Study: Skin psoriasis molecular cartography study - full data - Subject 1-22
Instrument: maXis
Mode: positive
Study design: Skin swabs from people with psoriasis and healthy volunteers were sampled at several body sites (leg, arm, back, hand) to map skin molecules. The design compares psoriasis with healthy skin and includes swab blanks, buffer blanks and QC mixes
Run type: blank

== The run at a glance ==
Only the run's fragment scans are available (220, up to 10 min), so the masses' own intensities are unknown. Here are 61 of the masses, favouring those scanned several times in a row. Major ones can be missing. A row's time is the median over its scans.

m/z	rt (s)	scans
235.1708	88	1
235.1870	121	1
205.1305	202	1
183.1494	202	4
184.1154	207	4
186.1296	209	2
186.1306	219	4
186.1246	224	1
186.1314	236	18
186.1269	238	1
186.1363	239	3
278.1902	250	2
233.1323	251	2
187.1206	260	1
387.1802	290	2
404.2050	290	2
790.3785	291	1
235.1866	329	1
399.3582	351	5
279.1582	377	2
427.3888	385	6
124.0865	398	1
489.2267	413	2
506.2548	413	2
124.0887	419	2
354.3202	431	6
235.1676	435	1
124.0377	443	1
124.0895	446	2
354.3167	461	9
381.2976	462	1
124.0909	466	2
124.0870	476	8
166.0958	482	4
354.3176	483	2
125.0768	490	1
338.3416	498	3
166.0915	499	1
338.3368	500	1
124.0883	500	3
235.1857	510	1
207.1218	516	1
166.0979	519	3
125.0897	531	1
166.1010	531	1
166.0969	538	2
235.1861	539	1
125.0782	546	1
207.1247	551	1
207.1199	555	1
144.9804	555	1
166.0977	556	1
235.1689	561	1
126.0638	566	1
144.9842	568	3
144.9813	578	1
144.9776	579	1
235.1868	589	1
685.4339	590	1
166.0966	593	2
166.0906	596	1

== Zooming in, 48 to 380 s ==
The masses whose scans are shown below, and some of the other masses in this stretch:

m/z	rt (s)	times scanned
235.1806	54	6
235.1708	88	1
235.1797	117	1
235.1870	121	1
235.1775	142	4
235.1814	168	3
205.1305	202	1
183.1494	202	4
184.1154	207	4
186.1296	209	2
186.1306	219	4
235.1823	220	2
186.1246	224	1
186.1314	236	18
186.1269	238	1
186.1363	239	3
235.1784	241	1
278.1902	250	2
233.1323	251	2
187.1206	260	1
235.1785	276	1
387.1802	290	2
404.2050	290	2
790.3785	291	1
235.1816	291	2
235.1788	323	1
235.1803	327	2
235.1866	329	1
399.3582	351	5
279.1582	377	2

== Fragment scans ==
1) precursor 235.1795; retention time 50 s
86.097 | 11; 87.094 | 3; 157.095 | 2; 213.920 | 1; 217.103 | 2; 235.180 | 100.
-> Likely formula C14H22N2O ([M+H]+, ion C14H23N2O+). A better scan would help confirm this. Confidence 0.77.
Annotated peaks: 235.180 precursor | 86.097 C5H12N+

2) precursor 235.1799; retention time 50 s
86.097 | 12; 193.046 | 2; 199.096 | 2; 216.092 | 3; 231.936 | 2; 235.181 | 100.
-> Likely formula C14H22N2O ([M+H]+, ion C14H23N2O+). Confidence 0.80. Likely class: Benzene and substituted derivatives.
Annotated peaks: 235.181 precursor | 86.097 C5H12N+

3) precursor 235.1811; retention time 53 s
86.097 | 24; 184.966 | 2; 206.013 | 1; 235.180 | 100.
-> Likely formula C14H22N2O ([M+H]+, ion C14H23N2O+). Confidence 0.77.
Annotated peaks: 235.180 precursor | 86.097 C5H12N+

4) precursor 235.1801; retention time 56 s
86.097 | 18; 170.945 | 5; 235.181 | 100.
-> Likely formula C14H22N2O ([M+H]+, ion C14H23N2O+). A better scan would help confirm this. Confidence 0.92.
Annotated peaks: 235.181 precursor | 86.097 C5H12N+

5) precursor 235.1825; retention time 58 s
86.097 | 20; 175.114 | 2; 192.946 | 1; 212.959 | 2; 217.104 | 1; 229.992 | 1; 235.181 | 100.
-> Small ions: 86.097 C5H12N+. Ranked ion formulas (unconfirmed): C11H27N2OS+, score 0.15.

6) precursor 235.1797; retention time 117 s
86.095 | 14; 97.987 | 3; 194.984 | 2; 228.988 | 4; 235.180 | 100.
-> Likely formula C14H22N2O ([M+H]+, ion C14H23N2O+). Confidence 0.82. Likely class: Benzene and substituted derivatives.
Annotated peaks: 235.180 precursor | 86.095 C5H12N+

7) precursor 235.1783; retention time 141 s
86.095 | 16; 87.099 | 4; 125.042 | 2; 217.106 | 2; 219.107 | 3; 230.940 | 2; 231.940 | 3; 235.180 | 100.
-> Likely formula C14H22N2O ([M+H]+, ion C14H23N2O+). A better scan would help confirm this. Confidence 0.85.
Annotated peaks: 235.180 precursor | 86.095 C5H12N+

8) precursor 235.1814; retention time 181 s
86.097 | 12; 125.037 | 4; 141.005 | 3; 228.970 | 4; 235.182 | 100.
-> Best ion formula, uncertain: C14H23N2O+. Confidence 0.61.
Annotated peaks: 235.182 precursor | 86.097 C5H12N+

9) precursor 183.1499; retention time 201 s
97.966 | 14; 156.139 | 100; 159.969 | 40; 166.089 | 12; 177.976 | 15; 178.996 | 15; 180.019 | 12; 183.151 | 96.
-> Neutral losses: HCN to 156.139. Small ions: 156.139 C9H18NO+.

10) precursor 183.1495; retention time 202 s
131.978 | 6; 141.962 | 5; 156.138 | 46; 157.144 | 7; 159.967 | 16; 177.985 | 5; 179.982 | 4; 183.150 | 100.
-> Likely formula C10H18N2O ([M+H]+, ion C10H19N2O+). A better scan would help confirm this. Confidence 0.86.
Annotated peaks: 183.150 precursor | 156.138 C9H18NO+

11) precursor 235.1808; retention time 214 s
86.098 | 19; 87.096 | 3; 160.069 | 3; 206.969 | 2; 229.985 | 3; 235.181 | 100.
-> Ion formula C14H23N2O+; adduct and structure open. A better scan would help confirm this.

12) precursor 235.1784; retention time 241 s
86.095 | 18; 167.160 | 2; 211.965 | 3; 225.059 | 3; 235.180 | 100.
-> Best ion formula, uncertain: C14H23N2O+. A better scan would help confirm this.

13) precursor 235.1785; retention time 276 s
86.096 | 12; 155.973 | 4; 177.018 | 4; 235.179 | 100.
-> Likely formula C14H22N2O ([M+H]+, ion C14H23N2O+). A better scan would help confirm this. Confidence 0.85.
Annotated peaks: 235.179 precursor | 86.096 C5H12N+

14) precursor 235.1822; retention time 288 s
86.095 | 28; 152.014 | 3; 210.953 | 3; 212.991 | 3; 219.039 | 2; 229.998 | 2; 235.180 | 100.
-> Likely formula C14H22N2O ([M+H]+, ion C14H23N2O+). A better scan would help confirm this. Confidence 0.75.
Annotated peaks: 235.180 precursor | 86.095 C5H12N+

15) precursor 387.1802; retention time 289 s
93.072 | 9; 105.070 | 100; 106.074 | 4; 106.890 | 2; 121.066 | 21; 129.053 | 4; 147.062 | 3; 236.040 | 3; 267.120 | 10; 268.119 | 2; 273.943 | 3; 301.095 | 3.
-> Likely formula C22H26O6 ([M+H]+, ion C22H27O6+). A better scan would help confirm this. Confidence 0.77.
Annotated peaks: 267.120 C14H19O5+ | 105.070 C8H9+
Chance of each structure for C22H26O6 [M+H]+: Cc1ccc(C2OC3COC(c4ccc(C)cc4)OC3C(C(O)CO)O2)cc1 (0.42) | Cc1ccccc1C1OC2COC(c3ccccc3C)OC2C(C(O)CO)O1 (0.06) | Cc1ccc(C2OCC(C3OC(c4ccc(C)cc4)OC3C(O)CO)O2)cc1 (0.03) | Cc1ccc(C2OCC(C(O)C(O)C3COC(c4ccc(C)cc4)O3)O2)cc1 (0.03) | something else (0.46)

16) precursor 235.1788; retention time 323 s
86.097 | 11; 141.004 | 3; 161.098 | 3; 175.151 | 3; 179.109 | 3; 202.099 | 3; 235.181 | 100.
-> Best ion formula, uncertain: C14H23N2O+. A better scan would help confirm this.

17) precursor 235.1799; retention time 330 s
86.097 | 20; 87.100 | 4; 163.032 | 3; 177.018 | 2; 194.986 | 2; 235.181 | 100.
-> Likely formula C14H22N2O ([M+H]+, ion C14H23N2O+). Confidence 0.81.
Annotated peaks: 235.181 precursor | 86.097 C5H12N+

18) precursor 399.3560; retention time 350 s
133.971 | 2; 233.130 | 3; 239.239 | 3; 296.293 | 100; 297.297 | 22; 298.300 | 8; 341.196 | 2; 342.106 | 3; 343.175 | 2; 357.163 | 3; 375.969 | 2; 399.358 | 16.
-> Likely pendecamaine, CCCCCCCCCCCCCCCC(=O)NCCC[N+](C)(C)CC(=O)[O-] or a close isomer (C23H46N2O3, [M+H]+). A better scan would help confirm this. Confidence 0.76.
Annotated peaks: 399.358 precursor | 296.293 C19H38NO+

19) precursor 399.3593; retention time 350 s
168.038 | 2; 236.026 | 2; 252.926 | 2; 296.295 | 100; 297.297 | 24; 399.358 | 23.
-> Likely pendecamaine, CCCCCCCCCCCCCCCC(=O)NCCC[N+](C)(C)CC(=O)[O-] or a close isomer (C23H46N2O3, [M+H]+). A better scan would help confirm this. Confidence 0.73.
Annotated peaks: 399.358 precursor | 296.295 C19H38NO+

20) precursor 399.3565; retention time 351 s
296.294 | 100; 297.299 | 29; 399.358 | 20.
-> Likely pendecamaine, CCCCCCCCCCCCCCCC(=O)NCCC[N+](C)(C)CC(=O)[O-] or a close isomer (C23H46N2O3, [M+H]+). Confidence 0.80. Likely class: Carboxylic acids and derivatives.
Annotated peaks: 399.358 precursor | 296.294 C19H38NO+

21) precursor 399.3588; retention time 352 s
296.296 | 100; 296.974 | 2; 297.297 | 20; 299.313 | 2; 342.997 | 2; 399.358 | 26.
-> [M+H]+ of C23H46N2O3; a weak lead is pendecamaine, CCCCCCCCCCCCCCCC(=O)NCCC[N+](C)(C)CC(=O)[O-] or something close to it. Confidence 0.52. Likely class: Carboxylic acids and derivatives.
Annotated peaks: 399.358 precursor | 296.296 C19H38NO+

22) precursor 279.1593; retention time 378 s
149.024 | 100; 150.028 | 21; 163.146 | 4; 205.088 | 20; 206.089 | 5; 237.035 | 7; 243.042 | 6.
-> [M+H]+ of C16H22O4; a weak lead is Dibutyl phthalate, CCCCOC(=O)c1ccccc1C(=O)OCCCC or something close to it. Confidence 0.61. Likely class: Benzene and substituted derivatives. A better scan would help confirm this.
Annotated peaks: 149.024 C8H5O3+
Chance of each structure for C16H22O4 [M+H]+: Dibutyl phthalate, CCCCOC(=O)c1ccccc1C(=O)OCCCC (0.42) | Butyl isobutyl phthalate, CCCCOC(=O)c1ccccc1C(=O)OCC(C)C (0.15) | Octyl hydrogen phthalate, CCCCCCCCOC(=O)c1ccccc1C(=O)O (0.03) | something else (0.40)

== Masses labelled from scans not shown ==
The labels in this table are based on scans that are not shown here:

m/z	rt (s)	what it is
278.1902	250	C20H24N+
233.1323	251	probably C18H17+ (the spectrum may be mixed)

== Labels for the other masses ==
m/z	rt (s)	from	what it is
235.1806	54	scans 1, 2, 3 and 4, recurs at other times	probably C14H22N2O [M+H]+ (perhaps background, or a peak's tail)
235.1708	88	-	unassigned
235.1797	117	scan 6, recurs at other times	probably C14H22N2O [M+H]+ (perhaps background, or a peak's tail)
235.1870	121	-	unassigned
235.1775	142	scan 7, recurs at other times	probably C14H22N2O [M+H]+ (perhaps background, or a peak's tail)
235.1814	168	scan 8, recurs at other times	tentatively C14H23N2O+ (perhaps background, or a peak's tail)
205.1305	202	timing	probably [M+Na]+ of the molecule that gives 183.1494 (C10H18N2O)
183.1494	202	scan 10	probably C10H18N2O [M+H]+
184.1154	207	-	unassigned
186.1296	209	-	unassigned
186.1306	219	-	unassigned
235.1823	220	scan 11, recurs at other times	probably C14H23N2O+ (perhaps background, or a peak's tail)
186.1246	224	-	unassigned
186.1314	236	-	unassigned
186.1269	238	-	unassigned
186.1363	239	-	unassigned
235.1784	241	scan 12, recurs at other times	tentatively C14H23N2O+ (perhaps background, or a peak's tail)
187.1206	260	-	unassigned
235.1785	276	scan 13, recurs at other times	probably C14H22N2O [M+H]+ (perhaps background, or a peak's tail)
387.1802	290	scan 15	probably C22H26O6 [M+H]+
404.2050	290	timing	probably [M+NH4]+ of the molecule that gives 387.1802 (C22H26O6)
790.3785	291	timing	probably [2M+NH4]+ of the molecule that gives 387.1802 (C22H26O6)
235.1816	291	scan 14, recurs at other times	probably C14H22N2O [M+H]+ (perhaps background, or a peak's tail)
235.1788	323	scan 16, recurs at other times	tentatively C14H23N2O+ (perhaps background, or a peak's tail)
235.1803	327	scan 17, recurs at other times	probably C14H22N2O [M+H]+ (perhaps background, or a peak's tail)
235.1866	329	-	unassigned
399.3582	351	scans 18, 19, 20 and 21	likely pendecamaine or an isomer, C23H46N2O3 [M+H]+, usually a lab contaminant
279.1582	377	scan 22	tentatively Dibutyl phthalate or an isomer, C16H22O4 [M+H]+, usually a lab contaminant

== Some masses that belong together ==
- At 202 s, 2 masses probably come from one molecule, C10H18N2O: 183.1494 [M+H]+ and 205.1305 [M+Na]+.
- At 290 s, 3 masses probably come from one molecule, C22H26O6: 387.1802 [M+H]+, 404.2050 [M+NH4]+ and 790.3785 [2M+NH4]+.